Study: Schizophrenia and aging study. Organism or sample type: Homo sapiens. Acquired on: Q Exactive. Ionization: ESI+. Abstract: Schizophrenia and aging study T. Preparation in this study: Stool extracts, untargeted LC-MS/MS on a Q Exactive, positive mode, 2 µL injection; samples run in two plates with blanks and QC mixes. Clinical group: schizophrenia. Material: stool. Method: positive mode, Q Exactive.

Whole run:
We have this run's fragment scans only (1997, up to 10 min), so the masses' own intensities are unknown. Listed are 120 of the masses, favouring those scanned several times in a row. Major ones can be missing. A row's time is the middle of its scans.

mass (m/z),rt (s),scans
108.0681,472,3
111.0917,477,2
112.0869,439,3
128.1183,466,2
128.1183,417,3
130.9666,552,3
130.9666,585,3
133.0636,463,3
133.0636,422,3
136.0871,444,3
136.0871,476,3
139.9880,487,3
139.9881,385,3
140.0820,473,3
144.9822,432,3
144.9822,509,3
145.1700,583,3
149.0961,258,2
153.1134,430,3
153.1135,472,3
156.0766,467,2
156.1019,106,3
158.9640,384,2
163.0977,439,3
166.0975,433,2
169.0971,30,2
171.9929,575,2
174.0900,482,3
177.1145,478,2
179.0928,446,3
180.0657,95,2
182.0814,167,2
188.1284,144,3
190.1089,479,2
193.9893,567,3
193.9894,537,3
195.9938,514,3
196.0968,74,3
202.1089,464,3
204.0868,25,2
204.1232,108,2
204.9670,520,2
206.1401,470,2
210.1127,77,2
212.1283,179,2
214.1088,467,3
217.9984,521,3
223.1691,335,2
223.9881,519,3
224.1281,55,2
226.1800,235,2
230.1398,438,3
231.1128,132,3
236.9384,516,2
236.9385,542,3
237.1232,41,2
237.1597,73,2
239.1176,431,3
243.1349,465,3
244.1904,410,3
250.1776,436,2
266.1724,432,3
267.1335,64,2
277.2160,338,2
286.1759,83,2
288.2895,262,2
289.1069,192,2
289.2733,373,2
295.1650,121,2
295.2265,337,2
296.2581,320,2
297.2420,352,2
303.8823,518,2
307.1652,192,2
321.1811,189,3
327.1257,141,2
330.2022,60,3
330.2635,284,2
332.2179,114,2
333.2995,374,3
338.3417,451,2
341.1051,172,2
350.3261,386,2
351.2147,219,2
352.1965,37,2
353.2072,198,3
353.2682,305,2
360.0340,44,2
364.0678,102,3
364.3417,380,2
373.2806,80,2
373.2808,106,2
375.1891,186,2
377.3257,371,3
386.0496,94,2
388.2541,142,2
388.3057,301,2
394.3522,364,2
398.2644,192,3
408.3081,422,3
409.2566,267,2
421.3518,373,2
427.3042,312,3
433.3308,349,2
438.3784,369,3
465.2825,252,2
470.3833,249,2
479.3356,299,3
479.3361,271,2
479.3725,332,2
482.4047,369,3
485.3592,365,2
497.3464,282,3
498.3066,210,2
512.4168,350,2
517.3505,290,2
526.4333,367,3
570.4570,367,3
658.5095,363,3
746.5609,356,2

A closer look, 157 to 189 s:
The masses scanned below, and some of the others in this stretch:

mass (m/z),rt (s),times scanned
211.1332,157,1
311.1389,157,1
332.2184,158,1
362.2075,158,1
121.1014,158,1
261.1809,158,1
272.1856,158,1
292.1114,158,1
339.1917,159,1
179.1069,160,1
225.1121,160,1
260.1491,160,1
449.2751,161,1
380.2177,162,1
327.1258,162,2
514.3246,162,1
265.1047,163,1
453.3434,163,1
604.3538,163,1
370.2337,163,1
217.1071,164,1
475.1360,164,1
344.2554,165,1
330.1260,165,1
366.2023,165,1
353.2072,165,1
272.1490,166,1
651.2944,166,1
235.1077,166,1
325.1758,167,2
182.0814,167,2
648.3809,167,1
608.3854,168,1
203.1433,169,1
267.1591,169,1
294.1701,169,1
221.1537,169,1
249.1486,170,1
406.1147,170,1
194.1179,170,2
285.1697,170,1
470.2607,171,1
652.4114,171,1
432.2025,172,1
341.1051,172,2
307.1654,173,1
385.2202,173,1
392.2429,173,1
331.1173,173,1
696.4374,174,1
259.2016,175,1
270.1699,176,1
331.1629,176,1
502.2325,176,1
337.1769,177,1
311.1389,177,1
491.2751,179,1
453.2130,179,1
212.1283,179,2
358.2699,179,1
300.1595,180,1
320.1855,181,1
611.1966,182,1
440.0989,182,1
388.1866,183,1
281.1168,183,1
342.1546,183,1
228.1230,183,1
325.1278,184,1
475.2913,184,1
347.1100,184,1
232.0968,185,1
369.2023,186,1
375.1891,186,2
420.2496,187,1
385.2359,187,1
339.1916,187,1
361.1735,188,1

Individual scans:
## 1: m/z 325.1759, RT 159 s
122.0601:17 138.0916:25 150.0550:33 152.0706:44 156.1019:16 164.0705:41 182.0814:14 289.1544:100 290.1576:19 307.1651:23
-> C16H25N2O5+; most likely C16H24N2O5 as [M+H]+. No structure assigned. Confidence 0.74.
Peak assignments: 307.1651: C16H23N2O4+; 289.1544: C16H21N2O3+; 182.0814: C9H12NO3+; 164.0705: C9H10NO2+; 156.1019: C8H14NO2+; 152.0706: C8H10NO2+; 150.0550: C8H8NO2+; 138.0916: C8H12NO+; 122.0601: C7H8NO+

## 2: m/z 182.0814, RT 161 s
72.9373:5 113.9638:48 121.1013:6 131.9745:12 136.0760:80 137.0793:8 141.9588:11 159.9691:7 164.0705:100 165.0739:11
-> Composition C9H12NO3+; not identified further. May be an in-source fragment. Confidence 0.99.
Peak assignments: 164.0705: C9H10NO2+; 136.0760: C8H10NO+

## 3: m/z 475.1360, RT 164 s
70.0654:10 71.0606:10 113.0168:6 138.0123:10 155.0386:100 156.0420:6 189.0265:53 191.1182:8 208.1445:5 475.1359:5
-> Small ions: 71.0606 C3H7N2+, 70.0654 C4H8N+. Formula: undetermined. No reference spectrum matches.

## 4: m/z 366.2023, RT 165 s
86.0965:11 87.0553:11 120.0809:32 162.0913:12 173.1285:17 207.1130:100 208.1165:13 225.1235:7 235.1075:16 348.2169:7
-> C18H28N3O5+; most likely C18H27N3O5 as [M+H]+. No structure assigned. Confidence 0.97. Class: Polypeptides.
Candidates for C18H27N3O5 [M+H]+, with the chance of each: 20% Ser-Phe-Leu, CC(C)CC(NC(=O)C(Cc1ccccc1)NC(=O)C(N)CO)C(=O)O; 14% Ser-Phe-Ile, CCC(C)C(NC(=O)C(Cc1ccccc1)NC(=O)C(N)CO)C(=O)O; 66% other
Peak assignments: 235.1075: C12H15N2O3+; 225.1235: C11H17N2O3+; 207.1130: C11H15N2O2+; 173.1285: C8H17N2O2+; 162.0913: C10H12NO+; 120.0809: C8H10N+; 87.0553: C3H7N2O+; 86.0965: C5H12N+

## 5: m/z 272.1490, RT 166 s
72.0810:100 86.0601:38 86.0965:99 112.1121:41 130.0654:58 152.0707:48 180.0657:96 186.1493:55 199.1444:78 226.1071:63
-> Ion formula probably C13H22NO5+. Confidence 0.58.
Candidates for C13H21NO5 [M+H]+, with the chance of each: 32% diethyl 2,6-dimethyl-4-oxopiperidine-3,5-dicarboxylate, CCOC(=O)C1C(=O)C(C(=O)OCC)C(C)NC1C; 68% other
Peak assignments: 226.1071: C11H16NO4+; 186.1493: C10H20NO2+; 152.0707: C8H10NO2+; 130.0654: C9H8N+; 112.1121: C7H14N+; 86.0965: C5H12N+; 86.0601: C4H8NO+; 72.0810: C4H10N+

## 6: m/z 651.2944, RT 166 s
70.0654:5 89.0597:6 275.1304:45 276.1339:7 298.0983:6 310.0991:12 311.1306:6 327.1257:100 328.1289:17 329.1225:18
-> Small ions: 89.0597 C4H9O2+, 70.0654 C4H8N+. Formula: undetermined. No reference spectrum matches.

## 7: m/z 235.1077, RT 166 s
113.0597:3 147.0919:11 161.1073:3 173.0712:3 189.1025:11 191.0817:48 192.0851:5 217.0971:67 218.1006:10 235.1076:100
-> Composition C12H15N2O3+; not identified further. Confidence 1.00.
Peak assignments: 235.1076: C12H15N2O3+ (precursor); 217.0971: C12H13N2O2+; 191.0817: C10H11N2O2+; 189.1025: C11H13N2O+; 173.0712: C10H9N2O+; 161.1073: C10H13N2+; 147.0919: C9H11N2+; 113.0597: C6H9O2+

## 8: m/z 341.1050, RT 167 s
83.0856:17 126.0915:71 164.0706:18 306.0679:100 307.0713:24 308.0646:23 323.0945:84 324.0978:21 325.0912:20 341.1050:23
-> C19H18ClN2O2+; most likely C19H17ClN2O2 as [M+H]+. No structure assigned. Confidence 0.76.
Peak assignments: 341.1050: C19H18ClN2O2+ (precursor); 323.0945: C19H16ClN2O+; 306.0679: C19H13ClNO+; 164.0706: C9H10NO2+; 126.0915: C7H12NO+; 83.0856: C6H11+

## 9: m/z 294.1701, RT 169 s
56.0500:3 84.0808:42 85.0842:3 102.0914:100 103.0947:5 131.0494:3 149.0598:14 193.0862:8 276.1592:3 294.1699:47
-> Composition C16H24NO4+; not identified further. Confidence 1.00.
Peak assignments: 294.1699: C16H24NO4+ (precursor); 193.0862: C11H13O3+; 149.0598: C9H9O2+; 102.0914: C5H12NO+; 84.0808: C5H10N+

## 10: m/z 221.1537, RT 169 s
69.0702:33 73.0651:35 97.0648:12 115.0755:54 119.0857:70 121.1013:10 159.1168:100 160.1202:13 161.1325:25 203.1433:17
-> Composition C14H21O2+; not identified further. Confidence 1.00.
Peak assignments: 203.1433: C14H19O+; 161.1325: C12H17+; 159.1168: C12H15+; 121.1013: C9H13+; 119.0857: C9H11+; 115.0755: C6H11O2+; 97.0648: C6H9O+; 73.0651: C4H9O+; 69.0702: C5H9+

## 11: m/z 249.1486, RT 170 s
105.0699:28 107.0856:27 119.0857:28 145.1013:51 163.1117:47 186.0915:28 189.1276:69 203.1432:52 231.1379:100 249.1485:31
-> Composition C15H21O3+; not identified further. Confidence 1.00.
Peak assignments: 249.1485: C15H21O3+ (precursor); 231.1379: C15H19O2+; 203.1432: C14H19O+; 189.1276: C13H17O+; 163.1117: C11H15O+; 145.1013: C11H13+; 119.0857: C9H11+; 107.0856: C8H11+; 105.0699: C8H9+

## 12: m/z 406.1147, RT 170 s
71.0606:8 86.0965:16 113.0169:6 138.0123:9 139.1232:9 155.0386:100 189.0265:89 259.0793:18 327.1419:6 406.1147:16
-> Formula C13H23N7O2S3 ([M+H]+), rings plus double bonds: 6. No structure assigned.
Peak assignments: 406.1147: C13H24N7O2S3+ (precursor); 327.1419: C13H23N6S2+; 259.0793: C8H15N6S2+; 189.0265: C5H9N4S2+; 155.0386: C5H7N4S+; 139.1232: C8H15N2+; 138.0123: C5H4N3S+; 113.0169: C4H5N2S+; 86.0965: C5H12N+; 71.0606: C3H7N2+

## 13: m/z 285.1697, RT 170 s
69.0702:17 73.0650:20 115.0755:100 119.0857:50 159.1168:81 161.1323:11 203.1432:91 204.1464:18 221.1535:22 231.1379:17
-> Composition C15H25O5+; not identified further. Confidence 0.99.
Peak assignments: 231.1379: C15H19O2+; 221.1535: C14H21O2+; 203.1432: C14H19O+; 161.1323: C12H17+; 159.1168: C12H15+; 119.0857: C9H11+; 115.0755: C6H11O2+; 73.0650: C4H9O+; 69.0702: C5H9+

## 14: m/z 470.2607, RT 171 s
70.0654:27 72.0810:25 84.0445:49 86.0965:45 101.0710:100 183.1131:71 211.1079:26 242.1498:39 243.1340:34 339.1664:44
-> C21H36N5O7+; most likely C21H35N5O7 as [M+H]+. No structure assigned. Confidence 0.95. Class: Polypeptides.
Peak assignments: 339.1664: C15H23N4O5+; 243.1340: C11H19N2O4+; 242.1498: C11H20N3O3+; 211.1079: C10H15N2O3+; 183.1131: C9H15N2O2+; 101.0710: C4H9N2O+; 86.0965: C5H12N+; 84.0445: C4H6NO+; 72.0810: C4H10N+; 70.0654: C4H8N+

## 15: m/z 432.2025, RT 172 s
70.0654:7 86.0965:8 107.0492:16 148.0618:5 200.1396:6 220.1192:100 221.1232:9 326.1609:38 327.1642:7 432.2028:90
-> Small ions: 148.0618 C6H6N5+, 107.0492 C7H7O+, 86.0965 C5H12N+, 70.0654 C4H8N+. Candidate ion formulas, none certain: C24H26N5O3+, score 0.35. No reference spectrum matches.

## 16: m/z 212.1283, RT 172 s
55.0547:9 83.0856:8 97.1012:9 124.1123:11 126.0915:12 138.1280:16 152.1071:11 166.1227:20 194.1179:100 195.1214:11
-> C11H18NO3+; most likely C11H17NO3 as [M+H]+. No structure assigned. Confidence 0.85.
Peak assignments: 194.1179: C11H16NO2+; 166.1227: C10H16NO+; 152.1071: C9H14NO+; 138.1280: C9H16N+; 126.0915: C7H12NO+; 124.1123: C8H14N+; 97.1012: C7H13+; 83.0856: C6H11+; 55.0547: C4H7+

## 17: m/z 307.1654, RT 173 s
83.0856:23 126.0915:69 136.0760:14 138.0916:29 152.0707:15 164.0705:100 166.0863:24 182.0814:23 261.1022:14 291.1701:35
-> Ion formula probably C16H23N2O4+. Confidence 0.51.
Peak assignments: 182.0814: C9H12NO3+; 166.0863: C9H12NO2+; 164.0705: C9H10NO2+; 152.0707: C8H10NO2+; 138.0916: C8H12NO+; 136.0760: C8H10NO+; 126.0915: C7H12NO+; 83.0856: C6H11+

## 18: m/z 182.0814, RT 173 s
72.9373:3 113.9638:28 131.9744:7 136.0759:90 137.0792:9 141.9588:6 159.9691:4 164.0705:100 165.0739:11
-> C9H12NO3+; most likely C9H11NO3 as [M+H]+. No structure assigned. Confidence 0.90.
Peak assignments: 164.0705: C9H10NO2+; 136.0759: C8H10NO+

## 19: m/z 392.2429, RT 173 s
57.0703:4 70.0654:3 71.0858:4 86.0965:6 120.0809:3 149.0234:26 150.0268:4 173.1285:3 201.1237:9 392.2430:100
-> Ion formula probably C22H34NO5+. Confidence 0.55.
Peak assignments: 392.2430: C22H34NO5+ (precursor); 149.0234: C8H5O3+; 120.0809: C8H10N+; 86.0965: C5H12N+; 71.0858: C5H11+; 70.0654: C4H8N+; 57.0703: C4H9+

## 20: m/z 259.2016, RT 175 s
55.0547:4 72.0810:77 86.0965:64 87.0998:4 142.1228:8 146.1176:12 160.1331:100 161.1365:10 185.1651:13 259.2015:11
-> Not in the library, but it fragments like H-Leu-Ile-OH (CCC(C)C(NC(=O)C(N)CC(C)C)C(=O)O) offset by +14.0157 = +CH2. So [M+H]+ of C13H26N2O3. The link is tentative.
Peak assignments: 259.2015: C13H27N2O3+ (precursor); 185.1651: C10H21N2O+; 160.1331: C8H18NO2+; 146.1176: C7H16NO2+; 86.0965: C5H12N+; 72.0810: C4H10N+; 55.0547: C4H7+

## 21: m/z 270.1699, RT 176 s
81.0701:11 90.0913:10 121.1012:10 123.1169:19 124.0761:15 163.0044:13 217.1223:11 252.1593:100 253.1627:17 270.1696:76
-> Composition C14H24NO4+; not identified further. Confidence 0.99.
Peak assignments: 270.1696: C14H24NO4+ (precursor); 252.1593: C14H22NO3+; 217.1223: C14H17O2+; 123.1169: C9H15+; 121.1012: C9H13+; 81.0701: C6H9+

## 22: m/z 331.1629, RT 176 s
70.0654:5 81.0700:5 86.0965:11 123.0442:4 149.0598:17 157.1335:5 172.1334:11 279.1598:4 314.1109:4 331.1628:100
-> Composition C16H24N2NaO4+; not identified further. Another ion of the same compound would help confirm this. Confidence 0.90.
Peak assignments: 331.1628: C16H24N2NaO4+ (precursor); 279.1598: C16H23O4+; 172.1334: C9H18NO2+; 157.1335: C8H17N2O+; 149.0598: C9H9O2+; 123.0442: C7H7O2+; 86.0965: C5H12N+; 81.0700: C6H9+; 70.0654: C4H8N+

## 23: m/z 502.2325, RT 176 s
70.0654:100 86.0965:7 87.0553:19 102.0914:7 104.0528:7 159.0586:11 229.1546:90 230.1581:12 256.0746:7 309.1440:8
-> C21H36N5O7S+; most likely C21H35N5O7S as [M+H]+. No structure assigned. Confidence 0.90. Class: Polypeptides.
Peak assignments: 309.1440: C15H21N2O5+; 256.0746: C10H14N3O3S+; 229.1546: C11H21N2O3+; 159.0586: C6H11N2OS+; 104.0528: C4H10NS+; 102.0914: C5H12NO+; 87.0553: C3H7N2O+; 86.0965: C5H12N+; 70.0654: C4H8N+

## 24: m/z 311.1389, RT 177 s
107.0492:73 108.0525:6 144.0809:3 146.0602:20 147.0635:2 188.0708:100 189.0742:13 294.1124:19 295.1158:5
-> [M+H]+ of C18H18N2O3; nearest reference O=C(O)C(Cc1c[nH]c2ccccc12)NCc1ccccc1O, or a close isomer.
Peak assignments: 294.1124: C18H16NO3+; 188.0708: C11H10NO2+; 146.0602: C9H8NO+; 144.0809: C10H10N+; 107.0492: C7H7O+

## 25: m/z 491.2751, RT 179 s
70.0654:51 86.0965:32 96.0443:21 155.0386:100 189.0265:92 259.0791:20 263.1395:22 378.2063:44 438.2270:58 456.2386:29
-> Precursor loses H2O + NH3 to 456.2386. Small ions: 96.0443 C5H6NO+, 86.0965 C5H12N+, 70.0654 C4H8N+. Often a marker: 86.0965 (leucine or isoleucine immonium), 70.0654 (proline immonium); isomers are possible. Formula: undetermined. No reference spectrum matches.

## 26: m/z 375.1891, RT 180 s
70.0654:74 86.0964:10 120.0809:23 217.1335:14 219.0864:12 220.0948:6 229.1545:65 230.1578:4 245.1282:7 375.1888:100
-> Ion formula probably C18H28N2NaO5+. Another ion of the same compound would help confirm this. Confidence 0.69.
Peak assignments: 375.1888: C18H28N2NaO5+ (precursor); 245.1282: C14H17N2O2+; 229.1545: C11H21N2O3+; 220.0948: C10H15NNaO3+; 219.0864: C10H14NNaO3+•; 217.1335: C13H17N2O+; 120.0809: C8H10N+; 86.0964: C5H12N+; 70.0654: C4H8N+

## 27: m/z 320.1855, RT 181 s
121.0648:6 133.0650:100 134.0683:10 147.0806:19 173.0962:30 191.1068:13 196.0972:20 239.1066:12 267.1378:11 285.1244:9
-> C18H26NO4+; most likely C18H22O4 as [M+NH4]+. No structure assigned. Confidence 0.98.
Peak assignments: 267.1378: C18H19O2+; 239.1066: C16H15O2+; 196.0972: C10H14NO3+; 191.1068: C12H15O2+; 173.0962: C12H13O+; 147.0806: C10H11O+; 133.0650: C9H9O+; 121.0648: C8H9O+

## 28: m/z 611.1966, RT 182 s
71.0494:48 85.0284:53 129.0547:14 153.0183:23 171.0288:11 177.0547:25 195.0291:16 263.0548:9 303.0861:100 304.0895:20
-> [M+H]+ of C28H34O15: Neohesperidin, COc1ccc(C2CC(=O)c3c(O)cc(OC4OC(CO)C(O)C(O)C4OC4OC(C)C(O)C(O)C4O)cc3O2)cc1O, or an isomer much like it. Confidence 0.98. Class: Flavonoids.
Peak assignments: 303.0861: C16H15O6+; 263.0548: C13H11O6+; 195.0291: C9H7O5+; 177.0547: C10H9O3+; 171.0288: C7H7O5+; 153.0183: C7H5O4+; 129.0547: C6H9O3+; 85.0284: C4H5O2+; 71.0494: C4H7O+

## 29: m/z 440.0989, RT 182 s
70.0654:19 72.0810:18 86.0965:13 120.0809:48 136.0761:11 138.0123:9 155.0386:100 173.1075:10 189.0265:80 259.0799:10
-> Small ions: 173.1075 C11H13N2+, 136.0761 C8H10NO+, 120.0809 C8H10N+, 86.0965 C5H12N+, 72.0810 C4H10N+, 70.0654 C4H8N+. Often a marker: 120.0809 (phenylalanine immonium), 70.0654 (proline immonium); isomers are possible. Formula: undetermined. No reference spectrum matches.

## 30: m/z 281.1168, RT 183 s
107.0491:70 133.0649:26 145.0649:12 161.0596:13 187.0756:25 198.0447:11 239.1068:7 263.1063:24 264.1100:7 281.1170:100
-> Composition C18H17O3+; not identified further. Confidence 1.00.
Peak assignments: 281.1170: C18H17O3+ (precursor); 263.1063: C18H15O2+; 239.1068: C16H15O2+; 187.0756: C12H11O2+; 161.0596: C10H9O2+; 145.0649: C10H9O+; 133.0649: C9H9O+; 107.0491: C7H7O+

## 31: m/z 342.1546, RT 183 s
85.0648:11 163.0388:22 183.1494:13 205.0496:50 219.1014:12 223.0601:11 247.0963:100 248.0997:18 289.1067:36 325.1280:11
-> Composition C16H24NO7+; not identified further. Confidence 0.98.
Peak assignments: 325.1280: C16H21O7+; 289.1067: C16H17O5+; 247.0963: C14H15O4+; 223.0601: C11H11O5+; 219.1014: C13H15O3+; 163.0388: C9H7O3+; 85.0648: C5H9O+

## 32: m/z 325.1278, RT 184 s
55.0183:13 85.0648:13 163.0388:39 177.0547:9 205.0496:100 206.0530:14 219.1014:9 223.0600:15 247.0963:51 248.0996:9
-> C16H21O7+; most likely C16H20O7 as [M+H]+. No structure assigned. Confidence 0.93.
Peak assignments: 247.0963: C14H15O4+; 223.0600: C11H11O5+; 219.1014: C13H15O3+; 205.0496: C11H9O4+; 177.0547: C10H9O3+; 163.0388: C9H7O3+; 85.0648: C5H9O+; 55.0183: C3H3O+

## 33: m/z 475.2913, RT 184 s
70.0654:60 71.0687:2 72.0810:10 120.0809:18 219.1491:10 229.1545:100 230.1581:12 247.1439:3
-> Composition C25H39N4O5+; not identified further. Confidence 1.00. Class: Polypeptides.
Peak assignments: 229.1545: C11H21N2O3+; 219.1491: C13H19N2O+; 120.0809: C8H10N+; 72.0810: C4H10N+; 70.0654: C4H8N+

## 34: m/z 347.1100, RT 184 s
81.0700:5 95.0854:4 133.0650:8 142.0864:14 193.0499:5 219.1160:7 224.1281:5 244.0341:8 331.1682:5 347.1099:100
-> Appears at about the same time as scan 32, and together they fit one molecule, C16H20O7, as [M+H]+ there and [M+Na]+ here. Going by this scan only: Small ions: 142.0864 C7H12NO2+, 95.0854 C7H11+, 81.0700 C6H9+. Formula: undetermined. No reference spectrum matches.

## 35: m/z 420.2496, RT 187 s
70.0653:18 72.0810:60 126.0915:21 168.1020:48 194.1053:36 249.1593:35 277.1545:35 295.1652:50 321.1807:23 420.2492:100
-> Composition C22H34N3O5+; not identified further. Confidence 0.98.
Peak assignments: 420.2492: C22H34N3O5+ (precursor); 321.1807: C17H25N2O4+; 295.1652: C15H23N2O4+; 277.1545: C15H21N2O3+; 249.1593: C14H21N2O2+; 194.1053: C10H14N2O2+•; 168.1020: C9H14NO2+; 126.0915: C7H12NO+; 72.0810: C4H10N+; 70.0653: C4H8N+

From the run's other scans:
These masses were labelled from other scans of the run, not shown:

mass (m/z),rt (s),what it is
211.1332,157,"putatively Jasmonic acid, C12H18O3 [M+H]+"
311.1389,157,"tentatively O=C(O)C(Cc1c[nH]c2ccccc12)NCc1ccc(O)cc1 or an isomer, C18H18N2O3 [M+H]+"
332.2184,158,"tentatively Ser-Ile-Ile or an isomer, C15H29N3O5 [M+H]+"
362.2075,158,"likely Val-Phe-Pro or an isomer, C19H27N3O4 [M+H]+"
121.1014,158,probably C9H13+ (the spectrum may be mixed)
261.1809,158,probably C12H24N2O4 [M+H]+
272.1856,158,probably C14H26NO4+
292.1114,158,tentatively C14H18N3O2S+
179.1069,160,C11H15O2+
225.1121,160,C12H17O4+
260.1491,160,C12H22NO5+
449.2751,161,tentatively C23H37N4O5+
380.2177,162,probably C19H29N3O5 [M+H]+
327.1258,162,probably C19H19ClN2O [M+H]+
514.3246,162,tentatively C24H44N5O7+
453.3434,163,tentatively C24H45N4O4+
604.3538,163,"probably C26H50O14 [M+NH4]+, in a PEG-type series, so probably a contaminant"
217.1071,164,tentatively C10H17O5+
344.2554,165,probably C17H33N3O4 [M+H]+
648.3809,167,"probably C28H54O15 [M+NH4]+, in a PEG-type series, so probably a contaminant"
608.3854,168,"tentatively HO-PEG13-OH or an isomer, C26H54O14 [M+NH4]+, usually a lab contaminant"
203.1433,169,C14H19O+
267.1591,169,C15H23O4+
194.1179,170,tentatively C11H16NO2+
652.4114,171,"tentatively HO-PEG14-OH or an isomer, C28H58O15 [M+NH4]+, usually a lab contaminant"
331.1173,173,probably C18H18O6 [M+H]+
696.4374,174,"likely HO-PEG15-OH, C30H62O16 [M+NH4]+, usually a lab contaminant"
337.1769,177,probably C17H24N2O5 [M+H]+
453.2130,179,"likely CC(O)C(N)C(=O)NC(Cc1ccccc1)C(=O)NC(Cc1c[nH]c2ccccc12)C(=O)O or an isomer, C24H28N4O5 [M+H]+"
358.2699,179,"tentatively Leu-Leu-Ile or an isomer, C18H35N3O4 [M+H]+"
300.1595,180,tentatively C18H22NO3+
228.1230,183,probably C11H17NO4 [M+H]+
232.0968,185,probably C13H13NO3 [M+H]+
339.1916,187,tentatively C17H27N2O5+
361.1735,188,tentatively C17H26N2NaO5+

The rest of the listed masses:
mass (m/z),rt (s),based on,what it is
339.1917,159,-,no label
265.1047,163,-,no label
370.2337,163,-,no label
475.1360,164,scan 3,no label
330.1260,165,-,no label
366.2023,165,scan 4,probably C18H27N3O5 [M+H]+
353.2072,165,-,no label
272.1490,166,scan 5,tentatively C13H22NO5+
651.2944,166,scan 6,no label
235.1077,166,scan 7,C12H15N2O3+
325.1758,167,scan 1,probably C16H24N2O5 [M+H]+
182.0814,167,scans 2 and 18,probably C9H11NO3 [M+H]+
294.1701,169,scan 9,C16H24NO4+
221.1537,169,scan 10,C14H21O2+
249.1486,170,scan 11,C15H21O3+
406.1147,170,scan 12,probably C13H23N7O2S3 [M+H]+
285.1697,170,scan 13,C15H25O5+
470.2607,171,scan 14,probably C21H35N5O7 [M+H]+
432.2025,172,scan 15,no label
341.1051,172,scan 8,probably C19H17ClN2O2 [M+H]+
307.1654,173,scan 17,tentatively C16H23N2O4+
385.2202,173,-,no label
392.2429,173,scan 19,tentatively C22H34NO5+
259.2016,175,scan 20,probably C13H26N2O3 [M+H]+
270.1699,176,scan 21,C14H24NO4+
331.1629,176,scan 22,probably C16H24N2NaO4+
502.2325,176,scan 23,probably C21H35N5O7S [M+H]+
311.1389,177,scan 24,"tentatively O=C(O)C(Cc1c[nH]c2ccccc12)NCc1ccccc1O or an isomer, C18H18N2O3 [M+H]+"
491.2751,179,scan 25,no label
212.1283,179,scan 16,probably C11H17NO3 [M+H]+
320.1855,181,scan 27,probably C18H22O4 [M+NH4]+
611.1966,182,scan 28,"Neohesperidin or an isomer, C28H34O15 [M+H]+"
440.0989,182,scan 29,no label
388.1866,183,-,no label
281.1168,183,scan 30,C18H17O3+
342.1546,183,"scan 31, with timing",probably [M+NH4]+ of the molecule that gives 325.1278 (C16H20O7)
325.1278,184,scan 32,probably C16H20O7 [M+H]+
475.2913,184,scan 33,C25H39N4O5+
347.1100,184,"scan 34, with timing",probably [M+Na]+ of the molecule that gives 325.1278 (C16H20O7)
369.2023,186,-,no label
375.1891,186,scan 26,tentatively C18H28N2NaO5+
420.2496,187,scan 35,C22H34N3O5+
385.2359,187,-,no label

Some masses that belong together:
- At 184 s, 3 masses probably come from one molecule, C16H20O7: 325.1278 [M+H]+, 347.1100 [M+Na]+ and 342.1546 [M+NH4]+.